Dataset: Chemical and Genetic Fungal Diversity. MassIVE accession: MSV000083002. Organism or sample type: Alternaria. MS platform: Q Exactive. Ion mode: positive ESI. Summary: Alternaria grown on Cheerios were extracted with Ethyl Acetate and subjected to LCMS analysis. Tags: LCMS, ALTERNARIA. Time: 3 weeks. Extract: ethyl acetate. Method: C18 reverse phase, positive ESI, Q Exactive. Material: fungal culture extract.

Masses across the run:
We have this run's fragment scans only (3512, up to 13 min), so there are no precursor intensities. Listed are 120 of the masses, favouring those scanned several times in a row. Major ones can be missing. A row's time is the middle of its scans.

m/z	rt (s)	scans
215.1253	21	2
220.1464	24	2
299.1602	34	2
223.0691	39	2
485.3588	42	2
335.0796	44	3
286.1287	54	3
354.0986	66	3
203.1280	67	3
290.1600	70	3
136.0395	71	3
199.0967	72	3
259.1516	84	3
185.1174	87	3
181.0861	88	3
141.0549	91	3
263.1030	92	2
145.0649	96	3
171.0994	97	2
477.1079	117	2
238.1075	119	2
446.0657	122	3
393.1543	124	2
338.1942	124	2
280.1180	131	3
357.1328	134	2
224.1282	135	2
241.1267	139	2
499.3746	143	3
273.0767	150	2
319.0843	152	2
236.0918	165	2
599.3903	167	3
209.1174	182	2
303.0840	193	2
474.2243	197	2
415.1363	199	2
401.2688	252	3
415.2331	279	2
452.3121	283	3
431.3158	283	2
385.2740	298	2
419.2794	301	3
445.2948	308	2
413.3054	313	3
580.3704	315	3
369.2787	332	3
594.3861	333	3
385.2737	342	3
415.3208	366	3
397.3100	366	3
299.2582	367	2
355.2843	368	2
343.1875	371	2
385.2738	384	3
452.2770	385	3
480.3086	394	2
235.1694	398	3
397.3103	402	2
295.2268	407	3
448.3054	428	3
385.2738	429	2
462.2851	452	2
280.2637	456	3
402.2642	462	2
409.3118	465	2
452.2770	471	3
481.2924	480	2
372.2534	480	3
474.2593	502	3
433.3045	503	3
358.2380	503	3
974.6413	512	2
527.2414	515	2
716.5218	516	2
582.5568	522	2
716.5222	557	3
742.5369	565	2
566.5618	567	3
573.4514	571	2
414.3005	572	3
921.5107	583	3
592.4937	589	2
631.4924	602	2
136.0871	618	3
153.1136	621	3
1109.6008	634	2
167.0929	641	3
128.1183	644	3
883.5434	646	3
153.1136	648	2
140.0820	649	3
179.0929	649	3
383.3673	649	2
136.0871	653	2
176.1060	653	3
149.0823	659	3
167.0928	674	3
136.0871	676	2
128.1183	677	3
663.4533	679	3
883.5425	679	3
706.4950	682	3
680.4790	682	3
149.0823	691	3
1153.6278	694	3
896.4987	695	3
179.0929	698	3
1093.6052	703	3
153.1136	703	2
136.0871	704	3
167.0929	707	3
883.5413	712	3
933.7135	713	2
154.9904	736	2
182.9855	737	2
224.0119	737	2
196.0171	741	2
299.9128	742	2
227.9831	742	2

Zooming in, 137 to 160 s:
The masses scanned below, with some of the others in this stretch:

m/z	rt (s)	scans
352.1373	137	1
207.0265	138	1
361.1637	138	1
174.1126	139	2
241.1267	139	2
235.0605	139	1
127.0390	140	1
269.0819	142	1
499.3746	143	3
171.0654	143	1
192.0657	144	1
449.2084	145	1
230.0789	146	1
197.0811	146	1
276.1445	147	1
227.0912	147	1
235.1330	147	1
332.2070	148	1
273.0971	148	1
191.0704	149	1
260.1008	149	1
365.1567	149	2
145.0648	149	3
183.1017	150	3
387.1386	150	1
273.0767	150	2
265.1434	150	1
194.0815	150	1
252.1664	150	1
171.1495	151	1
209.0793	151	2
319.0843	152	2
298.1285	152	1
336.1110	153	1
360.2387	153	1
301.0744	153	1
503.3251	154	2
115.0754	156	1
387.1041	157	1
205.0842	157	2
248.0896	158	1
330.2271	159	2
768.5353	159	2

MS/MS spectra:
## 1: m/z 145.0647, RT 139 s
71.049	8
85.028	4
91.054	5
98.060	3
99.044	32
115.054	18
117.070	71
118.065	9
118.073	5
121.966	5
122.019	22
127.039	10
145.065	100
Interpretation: The ion is C10H9O+. Confidence 1.00.
Peak formulas, by exact mass: 91.054 C7H7+; 115.054 C9H7+; 117.070 C9H9+; 145.065 C10H9O+ (precursor)

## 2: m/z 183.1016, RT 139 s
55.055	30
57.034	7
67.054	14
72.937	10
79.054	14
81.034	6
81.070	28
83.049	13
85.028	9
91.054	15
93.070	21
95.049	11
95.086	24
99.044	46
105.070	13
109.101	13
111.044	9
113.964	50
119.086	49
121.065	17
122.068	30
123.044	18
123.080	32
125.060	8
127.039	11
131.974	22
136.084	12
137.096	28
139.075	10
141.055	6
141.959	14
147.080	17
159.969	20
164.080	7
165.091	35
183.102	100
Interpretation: The ion is C10H15O3+. Confidence 1.00.
Peak formulas, by exact mass: 55.055 C4H7+; 57.034 C3H5O+; 67.054 C5H7+; 79.054 C6H7+; 81.034 C5H5O+; 81.070 C6H9+; 83.049 C5H7O+; 85.028 C4H5O2+; 91.054 C7H7+; 93.070 C7H9+; 95.049 C6H7O+; 95.086 C7H11+; 99.044 C5H7O2+; 105.070 C8H9+; 109.101 C8H13+; 111.044 C6H7O2+; 119.086 C9H11+; 121.065 C8H9O+; 123.044 C7H7O2+; 123.080 C8H11O+; 125.060 C7H9O2+; 127.039 C6H7O3+; 137.096 C9H13O+; 139.075 C8H11O2+; 141.055 C7H9O3+; 147.080 C10H11O+; 165.091 C10H13O2+; 183.102 C10H15O3+ (precursor)

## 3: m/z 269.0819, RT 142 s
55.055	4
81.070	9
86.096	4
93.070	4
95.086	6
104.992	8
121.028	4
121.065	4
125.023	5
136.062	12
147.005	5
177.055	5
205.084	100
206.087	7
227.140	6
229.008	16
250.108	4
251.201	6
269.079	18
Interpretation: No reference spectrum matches. Formula: undetermined. Small ions: 136.062 C5H6N5+, 81.070 C6H9+.

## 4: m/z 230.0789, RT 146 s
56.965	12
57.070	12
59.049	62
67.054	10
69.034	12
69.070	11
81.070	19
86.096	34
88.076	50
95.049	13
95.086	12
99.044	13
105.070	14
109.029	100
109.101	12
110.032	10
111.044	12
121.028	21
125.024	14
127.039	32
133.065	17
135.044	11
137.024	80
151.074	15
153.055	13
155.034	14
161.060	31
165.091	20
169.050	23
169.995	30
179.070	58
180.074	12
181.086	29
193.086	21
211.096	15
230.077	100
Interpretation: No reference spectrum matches. Ranked ion formulas (unconfirmed): C6H17NO6P+, score 0.19; C11H13NNaO3+, score 0.08. Small ions: 169.050 C8H9O4+, 155.034 C7H7O4+, 153.055 C8H9O3+, 127.039 C6H7O3+, 125.024 C6H5O3+, 111.044 C6H7O2+, 109.029 C6H5O2+, 105.070 C8H9+, 99.044 C5H7O2+, 95.086 C7H11+, 95.049 C6H7O+, 88.076 C4H10NO+, 86.096 C5H12N+, 81.070 C6H9+, 69.070 C5H9+, 69.034 C4H5O+, 67.054 C5H7+, 59.049 C3H7O+, 57.070 C4H9+. Commonly read as 86.096 (leucine or isoleucine immonium), though other structures fit.

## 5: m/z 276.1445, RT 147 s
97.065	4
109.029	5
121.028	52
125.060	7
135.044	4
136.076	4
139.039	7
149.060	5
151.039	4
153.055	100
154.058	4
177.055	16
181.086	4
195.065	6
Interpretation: Probably not a sample metabolite as such: calcium adduct ion, CaC7H25N4O3Na+. Confidence 0.50.

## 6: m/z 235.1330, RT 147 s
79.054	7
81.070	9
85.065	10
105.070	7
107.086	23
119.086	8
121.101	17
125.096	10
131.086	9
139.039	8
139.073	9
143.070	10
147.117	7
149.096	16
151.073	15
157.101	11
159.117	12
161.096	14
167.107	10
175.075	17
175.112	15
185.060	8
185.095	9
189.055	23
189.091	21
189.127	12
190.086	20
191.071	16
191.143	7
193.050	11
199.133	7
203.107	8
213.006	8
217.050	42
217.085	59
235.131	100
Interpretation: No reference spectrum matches. Formula: undetermined. Neutral losses: CH4O to 203.107, CH2O2 to 189.127, C2H6O to 189.091, C2H4O2 to 175.112. Small ions: 159.117 C12H15+, 157.101 C12H13+, 149.096 C10H13O+, 147.117 C11H15+, 143.070 C7H11O3+, 139.039 C7H7O3+, 131.086 C10H11+, 125.096 C8H13O+, 121.101 C9H13+, 119.086 C9H11+, 107.086 C8H11+, 105.070 C8H9+, 85.065 C5H9O+, 81.070 C6H9+, 79.054 C6H7+.

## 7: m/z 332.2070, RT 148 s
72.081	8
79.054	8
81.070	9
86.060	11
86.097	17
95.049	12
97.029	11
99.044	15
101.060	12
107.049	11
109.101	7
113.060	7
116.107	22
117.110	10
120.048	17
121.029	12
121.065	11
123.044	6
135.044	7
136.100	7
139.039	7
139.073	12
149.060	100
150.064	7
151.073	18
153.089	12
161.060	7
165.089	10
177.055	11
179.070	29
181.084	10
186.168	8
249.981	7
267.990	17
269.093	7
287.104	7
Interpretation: Tentative composition C16H30NO6+. This scan alone may not settle the call. Confidence 0.75.
Peak formulas, by exact mass: 79.054 C6H7+; 81.070 C6H9+; 95.049 C6H7O+; 97.029 C5H5O2+; 99.044 C5H7O2+; 101.060 C5H9O2+; 107.049 C7H7O+; 109.101 C8H13+; 113.060 C6H9O2+; 121.029 C7H5O2+; 121.065 C8H9O+; 123.044 C7H7O2+; 135.044 C8H7O2+; 139.039 C7H7O3+; 149.060 C9H9O2+; 161.060 C10H9O2+; 177.055 C10H9O3+; 179.070 C10H11O3+

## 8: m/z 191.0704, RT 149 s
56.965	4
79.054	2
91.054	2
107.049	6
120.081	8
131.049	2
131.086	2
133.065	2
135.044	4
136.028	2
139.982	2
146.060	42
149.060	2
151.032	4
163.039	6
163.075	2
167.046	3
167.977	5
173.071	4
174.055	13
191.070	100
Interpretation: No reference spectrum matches. Formula: undetermined. Neutral losses: C2H4 to 163.039. Small ions: 131.086 C10H11+, 107.049 C7H7O+.

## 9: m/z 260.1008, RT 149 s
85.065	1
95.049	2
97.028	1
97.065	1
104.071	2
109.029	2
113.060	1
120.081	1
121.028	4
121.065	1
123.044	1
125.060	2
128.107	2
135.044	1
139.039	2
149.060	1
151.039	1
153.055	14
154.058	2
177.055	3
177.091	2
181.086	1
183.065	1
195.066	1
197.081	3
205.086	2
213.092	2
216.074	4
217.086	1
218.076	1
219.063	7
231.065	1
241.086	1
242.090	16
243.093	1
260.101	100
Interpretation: Tentative composition C11H15N3NaO3+. Another ion of the same compound would help confirm this. Confidence 0.74.
Peak formulas, by exact mass: 85.065 C5H9O+; 95.049 C6H7O+; 97.028 C5H5O2+; 97.065 C6H9O+; 104.071 C4H10NO2+; 109.029 C6H5O2+; 113.060 C6H9O2+; 120.081 C8H10N+; 121.028 C7H5O2+; 121.065 C8H9O+; 123.044 C7H7O2+; 125.060 C7H9O2+; 128.107 C7H14NO+; 135.044 C8H7O2+; 139.039 C7H7O3+; 149.060 C9H9O2+; 151.039 C8H7O3+; 153.055 C8H9O3+; 177.055 C10H9O3+; 181.086 C10H13O3+; 216.074 C9H11N3NaO2+; 242.090 C11H13N3NaO2+; 260.101 C11H15N3NaO3+ (precursor)

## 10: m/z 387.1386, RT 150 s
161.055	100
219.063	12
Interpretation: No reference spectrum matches. Formula: undetermined.

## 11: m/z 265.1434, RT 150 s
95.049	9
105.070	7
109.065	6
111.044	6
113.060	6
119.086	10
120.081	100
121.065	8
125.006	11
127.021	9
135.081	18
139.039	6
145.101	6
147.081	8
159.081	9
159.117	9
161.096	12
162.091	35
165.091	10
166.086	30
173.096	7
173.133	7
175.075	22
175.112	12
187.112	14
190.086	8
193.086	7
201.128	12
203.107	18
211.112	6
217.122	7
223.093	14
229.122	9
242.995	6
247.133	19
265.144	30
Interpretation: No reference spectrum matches. Formula: undetermined. Neutral losses: H2O to 247.133, CH2O2 + H2O to 201.128. Small ions: 173.133 C13H17+, 159.117 C12H15+, 145.101 C11H13+, 139.039 C7H7O3+, 135.081 C9H11O+, 121.065 C8H9O+, 120.081 C8H10N+, 119.086 C9H11+, 113.060 C6H9O2+, 111.044 C6H7O2+, 109.065 C7H9O+, 105.070 C8H9+, 95.049 C6H7O+. Commonly read as 120.081 (phenylalanine immonium), though other structures fit.

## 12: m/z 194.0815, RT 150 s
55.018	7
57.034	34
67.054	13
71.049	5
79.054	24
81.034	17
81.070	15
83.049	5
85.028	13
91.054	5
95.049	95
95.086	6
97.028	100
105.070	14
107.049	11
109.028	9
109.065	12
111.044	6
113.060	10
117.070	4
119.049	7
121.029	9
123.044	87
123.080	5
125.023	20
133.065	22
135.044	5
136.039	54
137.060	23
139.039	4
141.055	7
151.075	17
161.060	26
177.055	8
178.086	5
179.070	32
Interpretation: Tentative composition C10H12NO3+. This scan alone may not settle the call. Confidence 0.89.
Peak formulas, by exact mass: 55.018 C3H3O+; 57.034 C3H5O+; 67.054 C5H7+; 71.049 C4H7O+; 79.054 C6H7+; 81.034 C5H5O+; 81.070 C6H9+; 83.049 C5H7O+; 85.028 C4H5O2+; 91.054 C7H7+; 95.049 C6H7O+; 95.086 C7H11+; 97.028 C5H5O2+; 105.070 C8H9+; 107.049 C7H7O+; 109.028 C6H5O2+; 109.065 C7H9O+; 111.044 C6H7O2+; 113.060 C6H9O2+; 117.070 C9H9+; 119.049 C8H7O+; 121.029 C7H5O2+; 123.044 C7H7O2+; 123.080 C8H11O+; 125.023 C6H5O3+; 133.065 C9H9O+; 135.044 C8H7O2+; 136.039 C7H6NO2+; 137.060 C8H9O2+; 139.039 C7H7O3+; 141.055 C7H9O3+; 151.075 C9H11O2+; 177.055 C10H9O3+

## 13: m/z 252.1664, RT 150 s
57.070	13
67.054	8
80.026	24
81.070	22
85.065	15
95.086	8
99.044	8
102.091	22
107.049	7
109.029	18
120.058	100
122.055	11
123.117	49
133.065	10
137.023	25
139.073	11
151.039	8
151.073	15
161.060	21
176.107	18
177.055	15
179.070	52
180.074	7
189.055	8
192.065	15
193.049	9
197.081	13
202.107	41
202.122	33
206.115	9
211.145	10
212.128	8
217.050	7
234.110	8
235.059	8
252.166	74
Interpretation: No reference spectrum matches. Formula: undetermined. Small ions: 123.117 C9H15+, 102.091 C5H12NO+, 99.044 C5H7O2+, 95.086 C7H11+, 85.065 C5H9O+, 81.070 C6H9+.

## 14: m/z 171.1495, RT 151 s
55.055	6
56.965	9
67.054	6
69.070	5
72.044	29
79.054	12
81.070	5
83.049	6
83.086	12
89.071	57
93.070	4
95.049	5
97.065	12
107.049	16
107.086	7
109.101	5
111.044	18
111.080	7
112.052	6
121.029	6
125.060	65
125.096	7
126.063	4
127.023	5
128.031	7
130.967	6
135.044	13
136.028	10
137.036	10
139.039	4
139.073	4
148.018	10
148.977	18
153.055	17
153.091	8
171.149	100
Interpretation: The ion is C9H19N2O+. This scan alone may not settle the call.

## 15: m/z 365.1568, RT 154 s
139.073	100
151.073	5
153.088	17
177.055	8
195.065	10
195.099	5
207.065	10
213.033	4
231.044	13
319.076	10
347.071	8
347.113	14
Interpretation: Tentative composition C15H21N6O5+. Confidence 0.51.
Peak formulas, by exact mass: 177.055 C10H9O3+; 195.065 C10H11O4+; 195.099 C7H11N6O+; 207.065 C11H11O4+

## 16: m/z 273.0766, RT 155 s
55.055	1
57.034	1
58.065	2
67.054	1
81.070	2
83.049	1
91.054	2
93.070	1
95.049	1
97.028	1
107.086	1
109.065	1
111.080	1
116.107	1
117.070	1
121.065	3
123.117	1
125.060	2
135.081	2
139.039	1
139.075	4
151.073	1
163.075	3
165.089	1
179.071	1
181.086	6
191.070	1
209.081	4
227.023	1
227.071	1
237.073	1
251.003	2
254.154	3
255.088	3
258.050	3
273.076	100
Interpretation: Tentative composition C15H13O5+.

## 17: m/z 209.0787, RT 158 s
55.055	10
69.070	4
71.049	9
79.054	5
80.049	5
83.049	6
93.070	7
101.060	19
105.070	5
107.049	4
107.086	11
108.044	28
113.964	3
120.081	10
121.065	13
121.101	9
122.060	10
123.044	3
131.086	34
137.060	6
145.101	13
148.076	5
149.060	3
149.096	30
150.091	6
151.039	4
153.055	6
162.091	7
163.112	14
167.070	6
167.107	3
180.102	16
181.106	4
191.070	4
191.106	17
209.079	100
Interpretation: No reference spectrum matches. Formula: undetermined. Small ions: 153.055 C8H9O3+, 107.086 C8H11+, 101.060 C5H9O2+, 93.070 C7H9+, 83.049 C5H7O+, 80.049 C5H6N+, 79.054 C6H7+, 71.049 C4H7O+, 69.070 C5H9+, 55.055 C4H7+.

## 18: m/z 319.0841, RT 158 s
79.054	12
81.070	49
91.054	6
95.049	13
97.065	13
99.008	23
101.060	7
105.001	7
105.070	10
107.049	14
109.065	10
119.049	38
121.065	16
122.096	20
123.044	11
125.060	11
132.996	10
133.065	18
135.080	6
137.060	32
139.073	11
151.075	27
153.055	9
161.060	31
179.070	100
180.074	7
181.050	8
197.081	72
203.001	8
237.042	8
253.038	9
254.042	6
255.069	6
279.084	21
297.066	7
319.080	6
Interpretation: Tentative composition C13H19O7S+. Another ion of the same compound would help confirm this. Confidence 0.55.
Peak formulas, by exact mass: 79.054 C6H7+; 81.070 C6H9+; 91.054 C7H7+; 95.049 C6H7O+; 97.065 C6H9O+; 99.008 C4H3O3+; 101.060 C5H9O2+; 105.001 C3H5O2S+; 105.070 C8H9+; 107.049 C7H7O+; 109.065 C7H9O+; 119.049 C8H7O+; 121.065 C8H9O+; 123.044 C7H7O2+; 125.060 C7H9O2+; 132.996 C4H5O3S+; 133.065 C9H9O+; 135.080 C9H11O+; 137.060 C8H9O2+; 151.075 C9H11O2+; 153.055 C8H9O3+; 161.060 C10H9O2+; 179.070 C10H11O3+; 181.050 C9H9O4+; 197.081 C10H13O4+; 203.001 C7H7O5S+; 237.042 C8H13O6S+; 253.038 C8H13O7S+; 255.069 C12H15O4S+

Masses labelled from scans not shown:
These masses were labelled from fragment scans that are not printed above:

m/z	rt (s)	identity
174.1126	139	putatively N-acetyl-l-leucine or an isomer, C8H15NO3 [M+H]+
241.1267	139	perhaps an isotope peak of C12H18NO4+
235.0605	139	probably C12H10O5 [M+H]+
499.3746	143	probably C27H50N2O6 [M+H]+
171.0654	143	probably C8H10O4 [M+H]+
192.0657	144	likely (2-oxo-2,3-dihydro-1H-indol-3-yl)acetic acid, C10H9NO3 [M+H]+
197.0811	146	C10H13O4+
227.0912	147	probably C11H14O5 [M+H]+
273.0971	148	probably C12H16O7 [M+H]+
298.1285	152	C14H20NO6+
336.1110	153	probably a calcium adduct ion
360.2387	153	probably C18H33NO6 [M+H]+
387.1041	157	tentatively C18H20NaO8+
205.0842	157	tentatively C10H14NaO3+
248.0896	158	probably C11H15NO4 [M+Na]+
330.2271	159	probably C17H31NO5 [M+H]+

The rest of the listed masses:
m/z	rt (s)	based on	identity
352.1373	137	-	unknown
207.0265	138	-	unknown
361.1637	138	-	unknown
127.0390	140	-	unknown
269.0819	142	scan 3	unknown
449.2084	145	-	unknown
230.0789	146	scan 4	unknown
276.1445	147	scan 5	probably a calcium adduct ion
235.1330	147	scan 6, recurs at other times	unknown (perhaps background, or a peak's tail)
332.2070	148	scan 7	tentatively C16H30NO6+
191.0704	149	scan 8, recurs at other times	unknown (perhaps background, or a peak's tail)
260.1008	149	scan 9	tentatively C11H15N3NaO3+
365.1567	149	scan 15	tentatively C15H21N6O5+
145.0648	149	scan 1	C10H9O+
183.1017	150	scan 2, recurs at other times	C10H15O3+ (perhaps background, or a peak's tail)
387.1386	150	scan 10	unknown
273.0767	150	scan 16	tentatively C15H13O5+
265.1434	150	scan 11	unknown
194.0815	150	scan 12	tentatively C10H12NO3+
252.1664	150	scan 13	unknown
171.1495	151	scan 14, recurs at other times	probably C9H19N2O+ (perhaps background, or a peak's tail)
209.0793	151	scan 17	unknown
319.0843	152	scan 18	tentatively C13H19O7S+
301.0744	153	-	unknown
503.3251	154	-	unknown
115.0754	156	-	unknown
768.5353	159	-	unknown